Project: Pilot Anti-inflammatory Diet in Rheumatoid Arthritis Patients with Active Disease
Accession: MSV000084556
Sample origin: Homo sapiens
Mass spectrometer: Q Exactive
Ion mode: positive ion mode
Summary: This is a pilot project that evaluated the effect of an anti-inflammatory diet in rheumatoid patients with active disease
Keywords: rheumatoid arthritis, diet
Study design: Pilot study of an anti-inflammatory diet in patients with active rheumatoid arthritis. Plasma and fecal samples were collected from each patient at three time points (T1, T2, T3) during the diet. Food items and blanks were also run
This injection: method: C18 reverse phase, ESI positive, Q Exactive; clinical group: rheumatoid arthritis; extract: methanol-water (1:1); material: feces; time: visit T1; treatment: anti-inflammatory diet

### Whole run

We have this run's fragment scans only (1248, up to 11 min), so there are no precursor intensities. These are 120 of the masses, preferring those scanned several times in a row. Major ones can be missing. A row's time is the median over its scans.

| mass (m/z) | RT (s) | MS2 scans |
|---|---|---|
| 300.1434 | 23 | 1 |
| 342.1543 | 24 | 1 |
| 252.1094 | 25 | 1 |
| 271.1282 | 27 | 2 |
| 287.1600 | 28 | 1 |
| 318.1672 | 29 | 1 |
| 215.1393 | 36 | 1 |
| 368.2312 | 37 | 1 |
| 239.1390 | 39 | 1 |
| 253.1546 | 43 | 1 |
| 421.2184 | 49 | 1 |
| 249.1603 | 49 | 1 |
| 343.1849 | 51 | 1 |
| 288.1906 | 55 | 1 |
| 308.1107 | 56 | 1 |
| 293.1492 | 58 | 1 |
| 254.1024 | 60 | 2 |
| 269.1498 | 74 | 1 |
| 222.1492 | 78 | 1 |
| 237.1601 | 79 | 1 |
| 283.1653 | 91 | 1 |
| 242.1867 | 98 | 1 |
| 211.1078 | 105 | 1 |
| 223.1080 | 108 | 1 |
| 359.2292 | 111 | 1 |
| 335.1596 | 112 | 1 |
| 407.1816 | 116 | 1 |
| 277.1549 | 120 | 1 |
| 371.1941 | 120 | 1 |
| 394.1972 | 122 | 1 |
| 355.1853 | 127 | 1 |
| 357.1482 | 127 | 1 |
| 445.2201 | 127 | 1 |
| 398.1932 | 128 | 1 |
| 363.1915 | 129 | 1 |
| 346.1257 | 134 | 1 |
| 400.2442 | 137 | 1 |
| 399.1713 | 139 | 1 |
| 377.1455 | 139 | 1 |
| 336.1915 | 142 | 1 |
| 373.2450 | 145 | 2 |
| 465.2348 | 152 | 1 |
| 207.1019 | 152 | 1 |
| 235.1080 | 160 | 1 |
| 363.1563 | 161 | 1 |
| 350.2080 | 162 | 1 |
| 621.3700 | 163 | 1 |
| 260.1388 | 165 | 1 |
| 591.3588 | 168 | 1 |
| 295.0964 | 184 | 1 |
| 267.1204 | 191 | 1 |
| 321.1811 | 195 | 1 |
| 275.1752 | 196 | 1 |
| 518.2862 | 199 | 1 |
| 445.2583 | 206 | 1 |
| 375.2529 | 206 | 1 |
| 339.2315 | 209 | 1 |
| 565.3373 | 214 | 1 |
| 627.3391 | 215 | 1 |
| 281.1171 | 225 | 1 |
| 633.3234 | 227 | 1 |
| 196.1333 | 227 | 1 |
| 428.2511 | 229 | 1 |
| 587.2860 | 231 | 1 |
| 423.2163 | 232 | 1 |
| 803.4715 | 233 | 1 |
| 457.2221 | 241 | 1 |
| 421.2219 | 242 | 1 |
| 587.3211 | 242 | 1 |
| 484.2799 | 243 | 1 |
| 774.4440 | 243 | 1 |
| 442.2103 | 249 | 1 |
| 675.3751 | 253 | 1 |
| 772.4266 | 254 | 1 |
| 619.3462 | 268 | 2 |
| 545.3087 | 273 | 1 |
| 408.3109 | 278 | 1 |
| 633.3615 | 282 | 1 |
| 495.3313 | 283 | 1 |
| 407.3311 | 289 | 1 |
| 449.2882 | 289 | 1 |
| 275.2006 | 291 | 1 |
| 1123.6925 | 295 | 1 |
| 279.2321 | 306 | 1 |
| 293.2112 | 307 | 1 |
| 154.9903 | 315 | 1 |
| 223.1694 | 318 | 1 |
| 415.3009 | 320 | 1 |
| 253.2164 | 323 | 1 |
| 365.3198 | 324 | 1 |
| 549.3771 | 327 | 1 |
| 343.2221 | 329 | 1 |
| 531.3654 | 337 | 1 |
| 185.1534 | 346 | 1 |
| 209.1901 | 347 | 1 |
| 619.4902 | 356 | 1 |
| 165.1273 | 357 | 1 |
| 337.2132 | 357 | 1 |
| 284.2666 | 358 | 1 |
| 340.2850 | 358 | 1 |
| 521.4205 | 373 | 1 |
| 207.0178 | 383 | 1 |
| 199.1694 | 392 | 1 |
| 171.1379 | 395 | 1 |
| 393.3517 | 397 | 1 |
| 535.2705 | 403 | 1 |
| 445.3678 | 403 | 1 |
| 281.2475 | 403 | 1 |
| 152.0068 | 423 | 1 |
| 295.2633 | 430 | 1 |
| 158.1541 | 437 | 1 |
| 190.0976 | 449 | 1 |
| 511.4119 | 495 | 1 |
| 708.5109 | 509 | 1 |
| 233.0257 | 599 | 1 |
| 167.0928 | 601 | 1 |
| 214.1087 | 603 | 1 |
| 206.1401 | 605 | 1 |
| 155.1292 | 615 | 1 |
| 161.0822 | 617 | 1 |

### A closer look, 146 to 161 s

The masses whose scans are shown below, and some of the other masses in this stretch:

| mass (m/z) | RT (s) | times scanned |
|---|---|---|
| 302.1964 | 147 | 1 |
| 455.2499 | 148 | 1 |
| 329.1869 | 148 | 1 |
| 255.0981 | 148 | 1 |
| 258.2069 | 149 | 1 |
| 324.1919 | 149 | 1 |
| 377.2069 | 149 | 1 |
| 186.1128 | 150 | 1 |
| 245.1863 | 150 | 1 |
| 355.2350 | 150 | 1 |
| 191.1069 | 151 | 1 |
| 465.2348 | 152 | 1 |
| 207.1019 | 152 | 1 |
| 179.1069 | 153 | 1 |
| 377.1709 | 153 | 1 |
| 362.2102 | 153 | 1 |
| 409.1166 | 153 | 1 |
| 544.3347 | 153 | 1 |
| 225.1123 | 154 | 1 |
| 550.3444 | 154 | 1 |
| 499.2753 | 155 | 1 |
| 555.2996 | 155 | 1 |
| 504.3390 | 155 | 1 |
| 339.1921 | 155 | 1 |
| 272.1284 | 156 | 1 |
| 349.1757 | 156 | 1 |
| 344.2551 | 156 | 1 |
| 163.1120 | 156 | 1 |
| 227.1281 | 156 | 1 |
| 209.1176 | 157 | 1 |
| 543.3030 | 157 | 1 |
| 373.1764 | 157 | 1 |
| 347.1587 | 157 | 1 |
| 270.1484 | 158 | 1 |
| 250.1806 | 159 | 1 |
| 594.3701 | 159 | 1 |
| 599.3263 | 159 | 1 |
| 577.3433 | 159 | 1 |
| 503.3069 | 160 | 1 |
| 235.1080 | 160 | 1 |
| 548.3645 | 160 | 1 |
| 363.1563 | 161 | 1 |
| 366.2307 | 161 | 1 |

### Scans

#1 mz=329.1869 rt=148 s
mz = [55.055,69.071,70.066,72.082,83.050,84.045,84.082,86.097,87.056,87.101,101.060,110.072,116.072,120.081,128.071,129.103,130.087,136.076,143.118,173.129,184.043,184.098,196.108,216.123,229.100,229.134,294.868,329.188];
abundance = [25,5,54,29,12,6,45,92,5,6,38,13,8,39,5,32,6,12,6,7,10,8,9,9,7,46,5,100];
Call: Formula candidates: C19H25N2O3+, score 0.26. By mass alone: 143.118 C7H15N2O+, 136.076 C8H10NO+, 130.087 C6H12NO2+, 129.103 C6H13N2O+, 120.081 C8H10N+, 110.072 C5H8N3+, 101.060 C5H9O2+, 87.056 C3H7N2O+, 86.097 C5H12N+, 84.082 C5H10N+, 84.045 C4H6NO+, 83.050 C5H7O+, 72.082 C4H10N+, 70.066 C4H8N+, 69.071 C5H9+. Commonly read as 120.081 (phenylalanine immonium), 86.097 (leucine or isoleucine immonium), 84.082 (lysine or pipecolate immonium), though other structures fit.

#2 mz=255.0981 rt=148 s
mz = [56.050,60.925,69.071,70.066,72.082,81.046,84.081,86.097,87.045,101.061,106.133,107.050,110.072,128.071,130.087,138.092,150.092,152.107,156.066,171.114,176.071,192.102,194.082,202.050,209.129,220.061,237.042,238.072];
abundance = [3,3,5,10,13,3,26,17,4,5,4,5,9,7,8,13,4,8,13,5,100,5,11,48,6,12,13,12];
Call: Tentative composition C11H15N2O5+. Estimated probability 0.78.
Annotated peaks:
- 69.071: C5H9+
- 70.066: C4H8N+
- 72.082: C4H10N+
- 84.081: C5H10N+
- 86.097: C5H12N+
- 101.061: C5H9O2+
- 107.050: C7H7O+
- 128.071: C6H10NO2+
- 130.087: C6H12NO2+
- 138.092: C8H12NO+
- 152.107: C9H14NO+
- 156.066: C7H10NO3+
- 171.114: C8H15N2O2+
- 176.071: C10H10NO2+
- 194.082: C10H12NO3+
- 202.050: C11H8NO3+
- 220.061: C11H10NO4+
- 238.072: C11H12NO5+

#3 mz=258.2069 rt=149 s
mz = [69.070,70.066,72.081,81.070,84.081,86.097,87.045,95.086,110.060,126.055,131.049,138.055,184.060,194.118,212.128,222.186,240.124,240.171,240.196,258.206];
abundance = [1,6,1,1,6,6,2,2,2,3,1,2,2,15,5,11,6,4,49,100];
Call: Tentative composition C14H28NO3+. A better scan would help confirm this. Estimated probability 0.73.
Annotated peaks:
- 70.066: C4H8N+
- 84.081: C5H10N+
- 86.097: C5H12N+
- 126.055: C6H8NO2+
- 222.186: C14H24NO+
- 240.196: C14H26NO2+
- 258.206: C14H28NO3+ (precursor)

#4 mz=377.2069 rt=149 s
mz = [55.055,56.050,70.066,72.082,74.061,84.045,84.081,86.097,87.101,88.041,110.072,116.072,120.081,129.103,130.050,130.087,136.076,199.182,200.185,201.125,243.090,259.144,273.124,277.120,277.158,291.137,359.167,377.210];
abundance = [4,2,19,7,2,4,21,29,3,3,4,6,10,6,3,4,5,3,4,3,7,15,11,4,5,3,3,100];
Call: Formula candidates: C20H29N2O5+, score 0.27. By mass alone: 136.076 C8H10NO+, 130.087 C6H12NO2+, 130.050 C5H8NO3+, 120.081 C8H10N+, 86.097 C5H12N+, 84.081 C5H10N+, 84.045 C4H6NO+, 70.066 C4H8N+. Commonly read as 136.076 (tyrosine immonium), 120.081 (phenylalanine immonium), 86.097 (leucine or isoleucine immonium), though other structures fit.

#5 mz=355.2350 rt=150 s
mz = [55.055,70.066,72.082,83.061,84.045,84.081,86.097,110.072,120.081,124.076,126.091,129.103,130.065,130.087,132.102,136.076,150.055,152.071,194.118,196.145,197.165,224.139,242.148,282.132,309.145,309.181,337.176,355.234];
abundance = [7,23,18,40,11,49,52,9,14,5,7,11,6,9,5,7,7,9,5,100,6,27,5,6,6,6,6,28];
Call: By mass alone: 152.071 C8H10NO2+, 132.102 C6H14NO2+, 130.087 C6H12NO2+, 130.065 C9H8N+, 129.103 C6H13N2O+, 120.081 C8H10N+, 110.072 C5H8N3+, 86.097 C5H12N+, 84.081 C5H10N+, 84.045 C4H6NO+, 83.061 C4H7N2+, 72.082 C4H10N+, 70.066 C4H8N+. Commonly read as 86.097 (leucine or isoleucine immonium), 84.081 (lysine or pipecolate immonium), 70.066 (proline immonium), though other structures fit.

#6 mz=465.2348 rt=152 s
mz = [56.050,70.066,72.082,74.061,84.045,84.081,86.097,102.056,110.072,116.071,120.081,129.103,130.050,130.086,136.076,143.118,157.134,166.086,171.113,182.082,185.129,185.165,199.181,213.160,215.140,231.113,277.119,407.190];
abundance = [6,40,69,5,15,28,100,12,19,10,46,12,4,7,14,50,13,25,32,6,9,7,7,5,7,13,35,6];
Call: Tentative composition C22H33N4O7+. This ion alone may not settle the call. Estimated probability 0.58.
Annotated peaks:
- 56.050: C3H6N+
- 70.066: C4H8N+
- 72.082: C4H10N+
- 74.061: C3H8NO+
- 84.045: C4H6NO+
- 84.081: C5H10N+
- 86.097: C5H12N+
- 102.056: C4H8NO2+
- 110.072: C5H8N3+
- 116.071: C5H10NO2+
- 120.081: C8H10N+
- 129.103: C6H13N2O+
- 130.050: C5H8NO3+
- 130.086: C6H12NO2+
- 136.076: C8H10NO+
- 143.118: C7H15N2O+
- 157.134: C8H17N2O+
- 166.086: C9H12NO2+
- 171.113: C8H15N2O2+
- 182.082: C9H12NO3+
- 185.129: C9H17N2O2+
- 185.165: C10H21N2O+
- 199.181: C11H23N2O+
- 213.160: C11H21N2O2+
- 215.140: C10H19N2O3+
- 231.113: C13H15N2O2+
- 277.119: C14H17N2O4+

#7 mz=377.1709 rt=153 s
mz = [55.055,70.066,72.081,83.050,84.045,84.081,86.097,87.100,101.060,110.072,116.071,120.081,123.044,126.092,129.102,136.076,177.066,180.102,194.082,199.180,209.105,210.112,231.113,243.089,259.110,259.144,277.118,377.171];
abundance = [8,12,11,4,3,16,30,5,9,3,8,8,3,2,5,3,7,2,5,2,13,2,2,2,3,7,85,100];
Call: Formula candidates: C19H25N2O6+, score 0.86. If right, neutral C19H24N2O6, [M+H]+. Under C19H25N2O6+: fragment formulas: 277.118 C14H17N2O4+, 259.144 C15H19N2O2+, 194.082 C10H12NO3+, 177.066 C9H9N2O2+, 129.102 C6H13N2O+, 120.081 C8H10N+, 116.071 C5H10NO2+, 101.060 C5H9O2+, 86.097 C5H12N+, 84.081 C5H10N+, 83.050 C5H7O+, 72.081 C4H10N+, 70.066 C4H8N+, 55.055 C4H7+.

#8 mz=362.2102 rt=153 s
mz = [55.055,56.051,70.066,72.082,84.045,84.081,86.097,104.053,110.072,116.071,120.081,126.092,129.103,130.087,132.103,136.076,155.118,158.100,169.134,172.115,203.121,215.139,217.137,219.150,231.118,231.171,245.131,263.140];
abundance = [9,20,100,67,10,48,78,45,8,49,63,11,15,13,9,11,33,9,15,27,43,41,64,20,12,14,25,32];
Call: Formula candidates: C17H33NO5P+, score 0.08. By mass alone: 169.134 C9H17N2O+, 155.118 C8H15N2O+, 136.076 C8H10NO+, 132.103 C6H14NO2+, 130.087 C6H12NO2+, 129.103 C6H13N2O+, 126.092 C7H12NO+, 120.081 C8H10N+, 116.071 C5H10NO2+, 110.072 C5H8N3+, 86.097 C5H12N+, 84.081 C5H10N+, 72.082 C4H10N+, 70.066 C4H8N+. Commonly read as 120.081 (phenylalanine immonium), 86.097 (leucine or isoleucine immonium), 84.081 (lysine or pipecolate immonium), though other structures fit.

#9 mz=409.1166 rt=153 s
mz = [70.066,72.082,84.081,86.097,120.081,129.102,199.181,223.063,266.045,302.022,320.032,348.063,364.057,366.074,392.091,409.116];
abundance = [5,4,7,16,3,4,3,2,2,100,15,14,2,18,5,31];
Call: Likely formula C19H21ClN2O6 ([M+H]+, ion C19H22ClN2O6+). Some main peaks are unassigned, so the spectrum may be mixed.

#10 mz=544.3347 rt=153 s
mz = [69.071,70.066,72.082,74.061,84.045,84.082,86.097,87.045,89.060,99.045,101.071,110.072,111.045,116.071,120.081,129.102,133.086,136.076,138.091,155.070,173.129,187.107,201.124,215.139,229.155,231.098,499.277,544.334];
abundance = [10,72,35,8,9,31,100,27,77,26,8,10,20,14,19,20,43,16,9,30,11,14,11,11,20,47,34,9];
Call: Formula candidates: C25H46N5O8+, score 0.09. Precursor loses C2H7N to 499.277. By mass alone: 173.129 C8H17N2O2+, 136.076 C8H10NO+, 133.086 C6H13O3+, 129.102 C6H13N2O+, 120.081 C8H10N+, 116.071 C5H10NO2+, 111.045 C6H7O2+, 110.072 C5H8N3+, 101.071 C4H9N2O+, 99.045 C5H7O2+, 89.060 C4H9O2+, 87.045 C4H7O2+, 86.097 C5H12N+, 84.082 C5H10N+, 84.045 C4H6NO+, 74.061 C3H8NO+, 72.082 C4H10N+, 70.066 C4H8N+. Commonly read as 136.076 (tyrosine immonium), 133.086 (polyethylene glycol unit), 120.081 (phenylalanine immonium), though other structures fit.

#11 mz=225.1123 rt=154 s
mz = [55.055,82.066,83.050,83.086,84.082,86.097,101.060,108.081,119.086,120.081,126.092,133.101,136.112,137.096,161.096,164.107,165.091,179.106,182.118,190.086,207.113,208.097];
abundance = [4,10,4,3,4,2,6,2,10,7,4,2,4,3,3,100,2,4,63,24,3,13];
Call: Composition C12H17O4+; not identified further. This ion alone may not settle the call. Some main peaks are unassigned, so the spectrum may be mixed.

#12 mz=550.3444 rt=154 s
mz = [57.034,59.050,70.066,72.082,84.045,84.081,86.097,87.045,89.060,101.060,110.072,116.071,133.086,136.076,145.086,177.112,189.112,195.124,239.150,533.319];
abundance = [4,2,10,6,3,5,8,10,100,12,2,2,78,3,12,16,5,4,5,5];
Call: Tentative composition C23H52NO13+. Estimated probability 0.68.
Annotated peaks:
- 57.034: C3H5O+
- 87.045: C4H7O2+
- 89.060: C4H9O2+
- 101.060: C5H9O2+
- 133.086: C6H13O3+
- 145.086: C7H13O3+
- 177.112: C8H17O4+
- 189.112: C9H17O4+
- 239.150: C10H23O6+
- 533.319: C23H49O13+
Candidates for C23H48O13 [M+NH4]+, with the chance of each:
- 0.05 OCCOCCOCCOCCOCCOCC(O)COCCOCCOCCOCCOCCO (in silico)
- 0.04 OCCOCCOCCOCCOCCOCCOCCOCCOCCOCCOCC(O)CO (in silico)
- 0.03 OCCOCCOCCOCCOCCOCCOCC(O)COCCOCCOCCOCCO (in silico)
- 0.88 none of these

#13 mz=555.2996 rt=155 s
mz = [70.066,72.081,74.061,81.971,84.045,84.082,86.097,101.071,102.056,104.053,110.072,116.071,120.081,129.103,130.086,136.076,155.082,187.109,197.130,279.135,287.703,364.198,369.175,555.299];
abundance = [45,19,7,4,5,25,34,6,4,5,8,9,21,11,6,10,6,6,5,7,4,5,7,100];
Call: By mass alone: 155.082 C7H11N2O2+, 136.076 C8H10NO+, 130.086 C6H12NO2+, 129.103 C6H13N2O+, 120.081 C8H10N+, 116.071 C5H10NO2+, 110.072 C5H8N3+, 102.056 C4H8NO2+, 101.071 C4H9N2O+, 86.097 C5H12N+, 84.082 C5H10N+, 84.045 C4H6NO+, 74.061 C3H8NO+, 72.081 C4H10N+, 70.066 C4H8N+. Commonly read as 136.076 (tyrosine immonium), 120.081 (phenylalanine immonium), 110.072 (histidine immonium), though other structures fit.

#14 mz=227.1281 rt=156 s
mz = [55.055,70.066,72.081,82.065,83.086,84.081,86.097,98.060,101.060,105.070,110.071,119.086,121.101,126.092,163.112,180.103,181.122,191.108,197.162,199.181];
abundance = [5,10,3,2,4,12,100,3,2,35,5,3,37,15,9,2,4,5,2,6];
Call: By mass alone: 163.112 C11H15O+, 121.101 C9H13+, 110.071 C5H8N3+, 105.070 C8H9+, 86.097 C5H12N+, 84.081 C5H10N+, 70.066 C4H8N+. Commonly read as 86.097 (leucine or isoleucine immonium), though other structures fit.

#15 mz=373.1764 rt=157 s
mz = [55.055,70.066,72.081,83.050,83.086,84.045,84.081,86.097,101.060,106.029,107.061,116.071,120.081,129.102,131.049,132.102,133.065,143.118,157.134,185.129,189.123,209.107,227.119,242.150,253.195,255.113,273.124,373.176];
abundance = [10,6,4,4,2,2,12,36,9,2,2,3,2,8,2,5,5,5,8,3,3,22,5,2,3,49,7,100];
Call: Formula candidates: C20H25N2O5+, score 0.90. If right, neutral C20H24N2O5, [M+H]+. Under C20H25N2O5+: peaks explained: 273.124 C15H17N2O3+, 255.113 C15H15N2O2+, 253.195 C19H25+, 227.119 C14H15N2O+, 209.107 C14H13N2+, 189.123 C8H17N2O3+, 185.129 C9H17N2O2+, 157.134 C8H17N2O+, 143.118 C7H15N2O+, 133.065 C9H9O+, 132.102 C6H14NO2+, 131.049 C9H7O+, 129.102 C6H13N2O+, 120.081 C8H10N+, 116.071 C5H10NO2+, 106.029 C6H4NO+, 101.060 C5H9O2+, 86.097 C5H12N+, 84.081 C5H10N+, 84.045 C4H6NO+, 83.086 C6H11+, 83.050 C5H7O+, 72.081 C4H10N+, 70.066 C4H8N+, 55.055 C4H7+. Precursor loses C6H10O4 to 227.119.

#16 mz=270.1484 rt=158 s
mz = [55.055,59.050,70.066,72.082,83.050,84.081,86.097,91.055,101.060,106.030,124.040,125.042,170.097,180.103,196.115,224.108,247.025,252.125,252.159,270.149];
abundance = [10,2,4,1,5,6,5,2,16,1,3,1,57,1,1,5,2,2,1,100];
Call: Likely formula C17H20NO2 ([M]+, ion C17H20NO2+). Estimated probability 0.76.
Annotated peaks:
- 55.055: C4H7+
- 70.066: C4H8N+
- 83.050: C5H7O+
- 84.081: C5H10N+
- 86.097: C5H12N+
- 101.060: C5H9O2+
- 124.040: C6H6NO2+
- 170.097: C12H12N+
- 224.108: C15H14NO+
- 270.149: C17H20NO2+ (precursor)
Candidates for C17H20NO2 [M]+, with the chance of each:
- 0.09 O=C(O)CCCC[n+]1ccc(Cc2ccccc2)cc1 (in silico)
- 0.08 O=C(O)CCCC[n+]1cccc(Cc2ccccc2)c1 (in silico)
- 0.83 none of these

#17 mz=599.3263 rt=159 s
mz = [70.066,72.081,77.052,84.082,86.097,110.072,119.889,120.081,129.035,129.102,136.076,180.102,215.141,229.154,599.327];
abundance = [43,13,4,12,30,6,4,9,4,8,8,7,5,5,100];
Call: By mass alone: 136.076 C8H10NO+, 120.081 C8H10N+, 110.072 C5H8N3+, 86.097 C5H12N+, 84.082 C5H10N+, 72.081 C4H10N+, 70.066 C4H8N+. Commonly read as 136.076 (tyrosine immonium), 120.081 (phenylalanine immonium), 86.097 (leucine or isoleucine immonium), though other structures fit.

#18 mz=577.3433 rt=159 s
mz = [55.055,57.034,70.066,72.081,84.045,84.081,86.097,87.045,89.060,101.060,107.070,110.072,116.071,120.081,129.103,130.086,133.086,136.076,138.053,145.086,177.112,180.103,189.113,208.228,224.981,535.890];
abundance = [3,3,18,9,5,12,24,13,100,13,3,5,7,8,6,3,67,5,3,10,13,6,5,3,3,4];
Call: By mass alone: 145.086 C7H13O3+, 136.076 C8H10NO+, 133.086 C6H13O3+, 129.103 C6H13N2O+, 120.081 C8H10N+, 116.071 C5H10NO2+, 110.072 C5H8N3+, 101.060 C5H9O2+, 89.060 C4H9O2+, 87.045 C4H7O2+, 86.097 C5H12N+, 84.081 C5H10N+, 72.081 C4H10N+, 70.066 C4H8N+. Commonly read as 133.086 (polyethylene glycol unit), 89.060 (polyethylene glycol unit), 86.097 (leucine or isoleucine immonium), though other structures fit.

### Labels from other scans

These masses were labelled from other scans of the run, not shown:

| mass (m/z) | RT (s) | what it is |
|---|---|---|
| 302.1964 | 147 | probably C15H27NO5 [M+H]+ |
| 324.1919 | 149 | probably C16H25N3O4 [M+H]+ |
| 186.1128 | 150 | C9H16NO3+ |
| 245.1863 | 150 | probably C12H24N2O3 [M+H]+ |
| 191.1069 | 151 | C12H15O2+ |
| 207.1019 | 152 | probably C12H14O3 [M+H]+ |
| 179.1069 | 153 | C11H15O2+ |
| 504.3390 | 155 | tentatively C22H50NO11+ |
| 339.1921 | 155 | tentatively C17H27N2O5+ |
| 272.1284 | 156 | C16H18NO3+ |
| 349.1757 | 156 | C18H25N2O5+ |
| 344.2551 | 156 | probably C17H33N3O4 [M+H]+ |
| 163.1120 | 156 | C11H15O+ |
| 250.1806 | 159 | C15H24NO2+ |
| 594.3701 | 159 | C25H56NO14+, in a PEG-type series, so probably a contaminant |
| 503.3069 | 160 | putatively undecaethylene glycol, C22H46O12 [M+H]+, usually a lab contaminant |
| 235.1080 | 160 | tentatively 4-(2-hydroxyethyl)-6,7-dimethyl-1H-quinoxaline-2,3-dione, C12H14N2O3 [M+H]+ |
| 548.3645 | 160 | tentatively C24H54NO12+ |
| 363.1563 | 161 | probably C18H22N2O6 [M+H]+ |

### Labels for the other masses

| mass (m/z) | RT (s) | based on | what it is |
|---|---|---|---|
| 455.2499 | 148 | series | probably an ethoxylated polymer, in a series with steps of C2H4O |
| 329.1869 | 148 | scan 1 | unassigned |
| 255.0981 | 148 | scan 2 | tentatively C11H15N2O5+ |
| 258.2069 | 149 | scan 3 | tentatively C14H28NO3+ |
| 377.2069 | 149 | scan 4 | unassigned |
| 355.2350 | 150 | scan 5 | unassigned |
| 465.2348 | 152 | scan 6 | tentatively C22H33N4O7+ |
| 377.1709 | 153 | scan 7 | unassigned |
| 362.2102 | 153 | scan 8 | unassigned |
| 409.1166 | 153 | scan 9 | probably C19H21ClN2O6 [M+H]+ (the spectrum may be mixed) |
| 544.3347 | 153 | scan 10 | unassigned |
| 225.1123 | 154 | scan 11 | probably C12H17O4+ (the spectrum may be mixed) |
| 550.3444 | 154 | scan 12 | tentatively C23H52NO13+, in a PEG-type series, so probably a contaminant |
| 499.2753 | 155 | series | probably an ethoxylated polymer, in a series with steps of C2H4O |
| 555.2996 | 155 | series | probably an ethoxylated polymer, in a series with steps of C2H4O |
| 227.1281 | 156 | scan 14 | unassigned |
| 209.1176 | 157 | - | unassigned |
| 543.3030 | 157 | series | probably an ethoxylated polymer, in a series with steps of C2H4O |
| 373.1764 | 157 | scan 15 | unassigned |
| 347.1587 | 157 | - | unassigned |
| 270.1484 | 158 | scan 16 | probably C17H20NO2 [M]+ |
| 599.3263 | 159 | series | probably an ethoxylated polymer, in a series with steps of C2H4O |
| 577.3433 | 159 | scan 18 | unassigned |
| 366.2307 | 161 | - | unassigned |